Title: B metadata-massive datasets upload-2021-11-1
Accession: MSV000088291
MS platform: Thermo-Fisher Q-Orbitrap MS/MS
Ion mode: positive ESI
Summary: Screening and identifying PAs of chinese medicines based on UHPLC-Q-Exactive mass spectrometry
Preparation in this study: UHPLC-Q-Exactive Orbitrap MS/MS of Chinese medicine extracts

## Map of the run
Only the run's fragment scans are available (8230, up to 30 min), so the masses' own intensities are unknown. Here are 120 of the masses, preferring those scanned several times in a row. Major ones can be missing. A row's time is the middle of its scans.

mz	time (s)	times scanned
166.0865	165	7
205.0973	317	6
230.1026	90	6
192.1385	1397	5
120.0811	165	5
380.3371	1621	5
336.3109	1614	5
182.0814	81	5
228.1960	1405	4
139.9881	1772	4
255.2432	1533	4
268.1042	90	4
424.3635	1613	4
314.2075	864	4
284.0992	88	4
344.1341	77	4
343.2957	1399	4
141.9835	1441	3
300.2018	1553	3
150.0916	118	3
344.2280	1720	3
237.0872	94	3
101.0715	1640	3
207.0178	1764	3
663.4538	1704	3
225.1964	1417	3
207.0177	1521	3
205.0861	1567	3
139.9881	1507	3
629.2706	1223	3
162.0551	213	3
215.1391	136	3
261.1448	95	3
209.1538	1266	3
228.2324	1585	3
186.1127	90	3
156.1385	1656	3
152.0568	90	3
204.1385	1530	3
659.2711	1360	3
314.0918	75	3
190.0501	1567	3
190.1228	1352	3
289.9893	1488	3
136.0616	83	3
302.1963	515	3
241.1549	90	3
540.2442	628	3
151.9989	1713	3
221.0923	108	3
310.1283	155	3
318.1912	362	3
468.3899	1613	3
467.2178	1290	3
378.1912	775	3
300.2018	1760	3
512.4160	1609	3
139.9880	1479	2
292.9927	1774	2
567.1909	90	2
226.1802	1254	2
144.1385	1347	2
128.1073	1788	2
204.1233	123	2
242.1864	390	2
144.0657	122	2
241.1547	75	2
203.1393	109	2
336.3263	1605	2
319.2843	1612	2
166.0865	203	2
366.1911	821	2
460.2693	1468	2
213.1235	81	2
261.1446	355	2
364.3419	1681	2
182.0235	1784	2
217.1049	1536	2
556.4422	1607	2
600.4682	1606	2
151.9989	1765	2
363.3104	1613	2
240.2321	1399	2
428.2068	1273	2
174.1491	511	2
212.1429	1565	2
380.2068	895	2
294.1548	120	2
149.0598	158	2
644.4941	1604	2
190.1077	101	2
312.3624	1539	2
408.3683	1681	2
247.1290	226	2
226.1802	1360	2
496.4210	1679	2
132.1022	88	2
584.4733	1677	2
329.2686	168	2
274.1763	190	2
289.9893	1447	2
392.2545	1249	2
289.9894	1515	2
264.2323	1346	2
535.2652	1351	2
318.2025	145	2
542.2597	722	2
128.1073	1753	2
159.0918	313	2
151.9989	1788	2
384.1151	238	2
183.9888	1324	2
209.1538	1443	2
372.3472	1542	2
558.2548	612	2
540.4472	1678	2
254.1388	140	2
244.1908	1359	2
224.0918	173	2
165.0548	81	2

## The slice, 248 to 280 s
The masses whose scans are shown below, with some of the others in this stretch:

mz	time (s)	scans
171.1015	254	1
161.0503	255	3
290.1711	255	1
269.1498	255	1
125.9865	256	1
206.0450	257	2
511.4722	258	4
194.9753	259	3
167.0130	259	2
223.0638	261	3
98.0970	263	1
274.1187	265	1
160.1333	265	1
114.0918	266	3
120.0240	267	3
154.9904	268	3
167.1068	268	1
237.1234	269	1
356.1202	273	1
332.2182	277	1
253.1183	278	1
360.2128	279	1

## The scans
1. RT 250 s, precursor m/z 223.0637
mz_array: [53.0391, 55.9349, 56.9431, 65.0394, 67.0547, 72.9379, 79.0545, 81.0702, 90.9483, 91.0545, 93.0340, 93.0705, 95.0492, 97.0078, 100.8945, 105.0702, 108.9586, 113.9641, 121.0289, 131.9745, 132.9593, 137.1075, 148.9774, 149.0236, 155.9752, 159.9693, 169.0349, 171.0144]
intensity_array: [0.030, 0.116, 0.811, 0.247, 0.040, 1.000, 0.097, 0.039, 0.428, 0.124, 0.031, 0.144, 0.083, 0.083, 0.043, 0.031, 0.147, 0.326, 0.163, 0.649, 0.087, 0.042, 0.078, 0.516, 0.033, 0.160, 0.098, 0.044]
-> Likely iron adduct ion: FeC8H15N4+.

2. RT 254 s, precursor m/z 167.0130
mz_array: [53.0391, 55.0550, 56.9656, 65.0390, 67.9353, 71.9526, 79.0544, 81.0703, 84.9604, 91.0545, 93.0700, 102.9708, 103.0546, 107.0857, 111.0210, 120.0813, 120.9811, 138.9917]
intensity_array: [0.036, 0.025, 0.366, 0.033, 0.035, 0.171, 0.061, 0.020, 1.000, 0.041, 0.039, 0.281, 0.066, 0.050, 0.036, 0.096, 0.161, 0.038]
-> Likely calcium adduct ion: CaC5H7N2O2+.

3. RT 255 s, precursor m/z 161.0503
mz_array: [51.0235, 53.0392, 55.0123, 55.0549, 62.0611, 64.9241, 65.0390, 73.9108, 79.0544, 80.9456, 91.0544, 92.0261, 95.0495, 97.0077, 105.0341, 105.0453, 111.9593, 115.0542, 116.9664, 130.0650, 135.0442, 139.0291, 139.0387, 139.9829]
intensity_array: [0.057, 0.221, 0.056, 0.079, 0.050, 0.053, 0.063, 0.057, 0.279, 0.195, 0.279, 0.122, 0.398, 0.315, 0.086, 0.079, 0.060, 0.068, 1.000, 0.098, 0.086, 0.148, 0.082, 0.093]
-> No confident formula. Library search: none.

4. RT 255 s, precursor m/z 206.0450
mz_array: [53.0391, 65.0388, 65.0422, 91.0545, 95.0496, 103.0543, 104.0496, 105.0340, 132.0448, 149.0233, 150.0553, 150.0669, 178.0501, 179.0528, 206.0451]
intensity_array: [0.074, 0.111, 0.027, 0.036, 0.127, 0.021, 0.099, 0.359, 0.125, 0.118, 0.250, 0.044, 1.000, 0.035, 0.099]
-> C10H8NO4+; most likely C10H7NO4 as [M+H]+. No structure assigned.
Possible structures for C10H7NO4 [M+H]+ (probability):
- 0.33 xanthurenic acid, O=C(O)c1cc(O)c2cccc(O)c2n1
- 0.04 6-hydroxykynurenic acid, O=C(O)c1cc(=O)c2cc(O)ccc2[nH]1
- 0.63 none of these
Peak formulas, by exact mass:
- 53.0391 C4H5+ (loss of C6H3NO4)
- 65.0388 C5H5+ (loss of C5H3NO4)
- 104.0496 C7H6N+ (loss of C3H2O4)
- 105.0340 C7H5O+ (loss of C3H3NO3)
- 132.0448 C8H6NO+ (loss of C2H2O3)
- 149.0233 C8H5O3+ (loss of C2H3NO)
- 150.0553 C8H8NO2+ (loss of C2O2)
- 178.0501 C9H8NO3+ (loss of CO)
- 206.0451 C10H8NO4+ (precursor)

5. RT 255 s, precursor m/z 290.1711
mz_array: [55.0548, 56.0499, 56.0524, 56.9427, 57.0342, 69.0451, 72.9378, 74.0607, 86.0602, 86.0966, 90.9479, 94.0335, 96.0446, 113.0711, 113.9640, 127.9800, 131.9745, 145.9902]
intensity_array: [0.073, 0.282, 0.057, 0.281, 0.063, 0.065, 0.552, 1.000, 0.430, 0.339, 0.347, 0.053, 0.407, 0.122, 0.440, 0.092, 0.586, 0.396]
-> C12H24N3O5+; most likely C12H23N3O5 as [M+H]+. No structure assigned. Much of the strong signal is not assigned to this ion.

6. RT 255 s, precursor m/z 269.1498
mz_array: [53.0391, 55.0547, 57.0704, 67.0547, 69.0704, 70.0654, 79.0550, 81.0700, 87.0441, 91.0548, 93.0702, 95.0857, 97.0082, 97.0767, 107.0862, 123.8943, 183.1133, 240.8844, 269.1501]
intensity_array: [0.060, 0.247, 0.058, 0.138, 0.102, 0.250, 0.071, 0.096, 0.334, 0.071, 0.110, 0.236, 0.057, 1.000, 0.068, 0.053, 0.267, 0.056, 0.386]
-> Tentative composition C13H21N2O4+. The call may need more than this one scan.
Peak formulas, by exact mass:
- 53.0391 C4H5+
- 55.0547 C4H7+
- 57.0704 C4H9+
- 67.0547 C5H7+
- 69.0704 C5H9+
- 70.0654 C4H8N+ (loss of C9H13NO4)
- 79.0550 C6H7+ (loss of C7H14N2O4)
- 81.0700 C6H9+ (loss of C7H12N2O4)
- 87.0441 C4H7O2+ (loss of C9H14N2O2)
- 91.0548 C7H7+ (loss of C6H14N2O4)
- 93.0702 C7H9+ (loss of C6H12N2O4)
- 95.0857 C7H11+ (loss of C6H10N2O4)
- 97.0767 C5H9N2+ (loss of C8H12O4)
- 107.0862 C8H11+ (loss of C5H10N2O4)
- 183.1133 C9H15N2O2+ (loss of C4H6O2)
- 269.1501 C13H21N2O4+ (precursor)

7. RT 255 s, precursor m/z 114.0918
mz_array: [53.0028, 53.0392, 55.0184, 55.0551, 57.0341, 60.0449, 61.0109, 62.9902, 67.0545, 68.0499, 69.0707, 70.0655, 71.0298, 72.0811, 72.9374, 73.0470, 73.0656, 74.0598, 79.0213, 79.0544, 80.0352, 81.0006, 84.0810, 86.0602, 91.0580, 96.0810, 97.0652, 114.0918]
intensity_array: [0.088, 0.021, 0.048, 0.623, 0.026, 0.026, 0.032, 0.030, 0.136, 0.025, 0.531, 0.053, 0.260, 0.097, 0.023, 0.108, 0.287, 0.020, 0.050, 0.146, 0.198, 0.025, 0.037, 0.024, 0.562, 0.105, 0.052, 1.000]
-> The ion is C6H12NO+.
Peak formulas, by exact mass:
- 53.0028 C3HO+
- 55.0184 C3H3O+ (loss of C3H9N)
- 55.0551 C4H7+ (loss of C2H5NO)
- 57.0341 C3H5O+ (loss of C3H7N)
- 60.0449 C2H6NO+ (loss of C4H6)
- 67.0545 C5H7+ (loss of CH5NO)
- 68.0499 C4H6N+ (loss of C2H6O)
- 69.0707 C5H9+ (loss of CH3NO)
- 70.0655 C4H8N+ (loss of C2H4O)
- 72.0811 C4H10N+ (loss of C2H2O)
- 73.0656 C4H9O+ (loss of C2H3N)
- 79.0544 C6H7+ (loss of H2O + NH3)
- 84.0810 C5H10N+ (loss of CH2O)
- 96.0810 C6H10N+ (loss of H2O)
- 97.0652 C6H9O+ (loss of NH3)
- 114.0918 C6H12NO+ (precursor)

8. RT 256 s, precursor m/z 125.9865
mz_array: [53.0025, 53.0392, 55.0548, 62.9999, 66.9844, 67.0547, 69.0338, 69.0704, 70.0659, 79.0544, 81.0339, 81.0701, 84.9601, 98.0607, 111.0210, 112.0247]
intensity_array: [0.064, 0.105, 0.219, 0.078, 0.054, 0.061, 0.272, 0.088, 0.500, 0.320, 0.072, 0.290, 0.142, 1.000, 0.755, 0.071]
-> No confident formula. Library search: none.

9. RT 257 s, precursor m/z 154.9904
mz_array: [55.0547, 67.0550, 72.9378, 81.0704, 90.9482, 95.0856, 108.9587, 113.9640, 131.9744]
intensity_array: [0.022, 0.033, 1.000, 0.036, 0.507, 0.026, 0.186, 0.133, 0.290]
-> Reads as inorganic or metal-containing ion.

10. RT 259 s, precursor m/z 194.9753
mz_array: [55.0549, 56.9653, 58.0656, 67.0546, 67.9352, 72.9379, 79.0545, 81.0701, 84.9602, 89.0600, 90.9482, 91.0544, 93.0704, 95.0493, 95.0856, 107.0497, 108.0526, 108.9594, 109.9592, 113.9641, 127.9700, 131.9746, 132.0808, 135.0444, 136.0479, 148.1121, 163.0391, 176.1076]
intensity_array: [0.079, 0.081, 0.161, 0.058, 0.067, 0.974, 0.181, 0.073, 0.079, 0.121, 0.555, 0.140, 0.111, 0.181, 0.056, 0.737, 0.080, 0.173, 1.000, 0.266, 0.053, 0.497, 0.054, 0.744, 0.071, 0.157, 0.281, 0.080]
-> No confident formula. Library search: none.

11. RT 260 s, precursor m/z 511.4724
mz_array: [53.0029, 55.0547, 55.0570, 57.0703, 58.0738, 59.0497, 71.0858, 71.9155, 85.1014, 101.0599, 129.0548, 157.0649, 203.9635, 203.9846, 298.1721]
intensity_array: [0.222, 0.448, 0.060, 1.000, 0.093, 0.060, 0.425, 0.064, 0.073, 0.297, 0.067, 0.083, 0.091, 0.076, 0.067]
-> Tentative composition C32H63O4+. Class: Fatty Acyls.
Peak formulas, by exact mass:
- 53.0029 C3HO+
- 55.0547 C4H7+
- 57.0703 C4H9+
- 59.0497 C3H7O+
- 71.0858 C5H11+
- 85.1014 C6H13+
- 101.0599 C5H9O2+
- 129.0548 C6H9O3+

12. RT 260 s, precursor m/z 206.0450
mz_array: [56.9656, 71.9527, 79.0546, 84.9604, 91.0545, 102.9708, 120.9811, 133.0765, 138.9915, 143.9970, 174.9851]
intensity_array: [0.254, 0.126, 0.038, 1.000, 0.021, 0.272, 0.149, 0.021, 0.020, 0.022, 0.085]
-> The ion is C10H8NO4+. A better scan would help confirm this. Much of the strong signal is not assigned to this ion.

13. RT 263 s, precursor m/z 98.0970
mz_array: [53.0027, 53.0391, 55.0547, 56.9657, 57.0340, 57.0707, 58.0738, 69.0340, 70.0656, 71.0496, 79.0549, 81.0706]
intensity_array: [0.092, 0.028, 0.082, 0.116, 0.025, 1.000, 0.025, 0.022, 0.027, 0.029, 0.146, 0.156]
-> The ion is C6H12N+.
Peak formulas, by exact mass:
- 55.0547 C4H7+ (loss of C2H5N)
- 57.0707 C4H9+ (loss of C2H3N)
- 81.0706 C6H9+ (loss of NH3)

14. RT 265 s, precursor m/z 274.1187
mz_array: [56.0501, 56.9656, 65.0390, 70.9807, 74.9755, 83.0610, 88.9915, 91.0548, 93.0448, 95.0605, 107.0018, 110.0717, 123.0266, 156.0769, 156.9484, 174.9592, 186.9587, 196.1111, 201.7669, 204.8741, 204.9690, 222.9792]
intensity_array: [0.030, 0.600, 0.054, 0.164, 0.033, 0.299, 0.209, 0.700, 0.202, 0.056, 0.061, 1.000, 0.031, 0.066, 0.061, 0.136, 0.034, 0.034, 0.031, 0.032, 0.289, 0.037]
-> C14H16N3O3+; most likely C14H15N3O3 as [M+H]+. No structure assigned.
Peak formulas, by exact mass:
- 65.0390 C5H5+
- 83.0610 C4H7N2+ (loss of C10H9NO3)
- 91.0548 C7H7+ (loss of C7H9N3O3)
- 93.0448 C5H5N2+ (loss of C9H11NO3)
- 95.0605 C5H7N2+ (loss of C9H9NO3)
- 110.0717 C5H8N3+ (loss of C9H8O3)
- 156.0769 C6H10N3O2+ (loss of C8H6O)

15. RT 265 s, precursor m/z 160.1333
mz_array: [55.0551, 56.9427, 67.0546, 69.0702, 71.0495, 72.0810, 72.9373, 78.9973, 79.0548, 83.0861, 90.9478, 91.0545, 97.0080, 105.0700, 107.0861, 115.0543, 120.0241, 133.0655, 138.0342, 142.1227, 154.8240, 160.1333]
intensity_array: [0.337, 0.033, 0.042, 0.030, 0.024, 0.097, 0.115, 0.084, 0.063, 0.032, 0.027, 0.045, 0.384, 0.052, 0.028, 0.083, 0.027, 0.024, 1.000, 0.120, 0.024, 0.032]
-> The ion is C8H18NO2+. Much of the strong signal is not assigned to this ion.

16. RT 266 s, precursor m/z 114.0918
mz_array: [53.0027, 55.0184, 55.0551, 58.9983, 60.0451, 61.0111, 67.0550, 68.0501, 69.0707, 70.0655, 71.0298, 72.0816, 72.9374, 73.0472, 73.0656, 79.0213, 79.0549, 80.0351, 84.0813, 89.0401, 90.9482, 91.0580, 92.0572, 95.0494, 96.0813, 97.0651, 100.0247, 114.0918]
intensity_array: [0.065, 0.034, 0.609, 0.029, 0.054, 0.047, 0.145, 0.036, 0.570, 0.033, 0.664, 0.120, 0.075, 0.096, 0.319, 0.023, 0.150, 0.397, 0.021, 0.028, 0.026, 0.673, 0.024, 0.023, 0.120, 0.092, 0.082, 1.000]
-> The ion is C6H12NO+.
Peak formulas, by exact mass:
- 53.0027 C3HO+
- 55.0184 C3H3O+ (loss of C3H9N)
- 55.0551 C4H7+ (loss of C2H5NO)
- 60.0451 C2H6NO+ (loss of C4H6)
- 67.0550 C5H7+ (loss of CH5NO)
- 68.0501 C4H6N+ (loss of C2H6O)
- 69.0707 C5H9+ (loss of CH3NO)
- 70.0655 C4H8N+ (loss of C2H4O)
- 72.0816 C4H10N+ (loss of C2H2O)
- 73.0656 C4H9O+ (loss of C2H3N)
- 79.0549 C6H7+ (loss of H2O + NH3)
- 96.0813 C6H10N+ (loss of H2O)
- 97.0651 C6H9O+ (loss of NH3)
- 114.0918 C6H12NO+ (precursor)

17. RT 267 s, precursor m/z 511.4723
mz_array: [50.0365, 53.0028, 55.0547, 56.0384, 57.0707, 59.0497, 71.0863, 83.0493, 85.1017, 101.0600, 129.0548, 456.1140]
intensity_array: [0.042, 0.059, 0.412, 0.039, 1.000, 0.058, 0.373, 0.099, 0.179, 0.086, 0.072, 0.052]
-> Tentative composition C32H63O4+. Class: Fatty Acyls.
Peak formulas, by exact mass:
- 53.0028 C3HO+
- 55.0547 C4H7+
- 57.0707 C4H9+
- 59.0497 C3H7O+
- 71.0863 C5H11+
- 83.0493 C5H7O+
- 85.1017 C6H13+
- 101.0600 C5H9O2+
- 129.0548 C6H9O3+

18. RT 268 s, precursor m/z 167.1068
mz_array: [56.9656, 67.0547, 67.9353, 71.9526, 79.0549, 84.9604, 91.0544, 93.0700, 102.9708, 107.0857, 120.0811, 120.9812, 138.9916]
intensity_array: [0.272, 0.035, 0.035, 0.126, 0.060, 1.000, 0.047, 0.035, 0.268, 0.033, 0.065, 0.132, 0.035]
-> Tentative composition C10H15O2+. The call may need more than this one scan. Much of the strong signal is not assigned to this ion.

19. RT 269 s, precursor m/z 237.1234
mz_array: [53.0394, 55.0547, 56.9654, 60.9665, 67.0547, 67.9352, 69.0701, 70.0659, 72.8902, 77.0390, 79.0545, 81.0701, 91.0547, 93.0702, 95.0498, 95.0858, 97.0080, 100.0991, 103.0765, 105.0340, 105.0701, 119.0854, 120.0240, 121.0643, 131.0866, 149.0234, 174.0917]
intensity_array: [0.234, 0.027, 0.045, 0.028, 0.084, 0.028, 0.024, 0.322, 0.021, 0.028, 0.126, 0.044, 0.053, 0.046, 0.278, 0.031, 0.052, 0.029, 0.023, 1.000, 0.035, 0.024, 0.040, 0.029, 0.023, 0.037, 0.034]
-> C12H17N2O3+; most likely C12H16N2O3 as [M+H]+. No structure assigned.
Possible structures (probability):
- 0.21 n5-benzoylornithine, NC(CCCNC(=O)c1ccccc1)C(=O)O as [M+H]+
- 0.16 Benzoyl proline, O=C(O)C1CCCN1C(=O)c1ccccc1 as [M+NH4]+
- 0.04 5-amino-2-benzamidopentanoic acid, NCCCC(NC(=O)c1ccccc1)C(=O)O as [M+H]+
- 0.59 none of these
Peak formulas, by exact mass:
- 53.0394 C4H5+ (loss of C8H12N2O3)
- 67.0547 C5H7+ (loss of C7H10N2O3)
- 70.0659 C4H8N+ (loss of C8H9NO3)
- 79.0545 C6H7+ (loss of C6H10N2O3)
- 81.0701 C6H9+ (loss of C6H8N2O3)
- 91.0547 C7H7+ (loss of C5H10N2O3)
- 93.0702 C7H9+ (loss of C5H8N2O3)
- 95.0498 C6H7O+ (loss of C6H10N2O2)
- 105.0340 C7H5O+ (loss of C5H12N2O2)

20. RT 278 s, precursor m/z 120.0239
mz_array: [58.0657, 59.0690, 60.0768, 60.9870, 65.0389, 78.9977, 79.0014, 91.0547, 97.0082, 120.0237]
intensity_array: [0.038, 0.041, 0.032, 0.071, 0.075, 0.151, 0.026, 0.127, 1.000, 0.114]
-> No confident formula. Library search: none.

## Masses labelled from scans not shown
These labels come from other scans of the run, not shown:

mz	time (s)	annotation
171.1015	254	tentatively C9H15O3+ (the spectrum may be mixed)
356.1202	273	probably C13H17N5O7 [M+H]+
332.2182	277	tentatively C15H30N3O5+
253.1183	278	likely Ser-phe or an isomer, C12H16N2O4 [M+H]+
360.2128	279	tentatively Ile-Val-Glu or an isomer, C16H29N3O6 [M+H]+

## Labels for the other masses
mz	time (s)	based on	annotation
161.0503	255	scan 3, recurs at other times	unlabelled (perhaps background, or a peak's tail)
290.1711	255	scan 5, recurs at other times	probably C12H23N3O5 [M+H]+ (the spectrum may be mixed) (perhaps background, or a peak's tail)
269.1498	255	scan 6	tentatively C13H21N2O4+
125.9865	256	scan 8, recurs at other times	unlabelled (perhaps background, or a peak's tail)
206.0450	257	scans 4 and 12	probably C10H7NO4 [M+H]+
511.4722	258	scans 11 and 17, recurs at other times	tentatively C32H63O4+ (perhaps background, or a peak's tail)
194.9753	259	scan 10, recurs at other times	unlabelled (perhaps background, or a peak's tail)
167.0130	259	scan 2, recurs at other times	probably a calcium adduct ion (perhaps background, or a peak's tail)
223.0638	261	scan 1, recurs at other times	probably an iron adduct ion (perhaps background, or a peak's tail)
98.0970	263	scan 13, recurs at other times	C6H12N+ (perhaps background, or a peak's tail)
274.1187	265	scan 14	probably C14H15N3O3 [M+H]+
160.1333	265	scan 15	probably C8H18NO2+ (the spectrum may be mixed)
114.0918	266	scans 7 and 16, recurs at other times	C6H12NO+ (perhaps background, or a peak's tail)
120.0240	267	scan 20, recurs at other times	unlabelled (perhaps background, or a peak's tail)
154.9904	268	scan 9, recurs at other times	probably an inorganic or metal-containing ion (perhaps background, or a peak's tail)
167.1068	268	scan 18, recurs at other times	tentatively C10H15O2+ (the spectrum may be mixed) (perhaps background, or a peak's tail)
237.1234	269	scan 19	probably C12H16N2O3 [M+H]+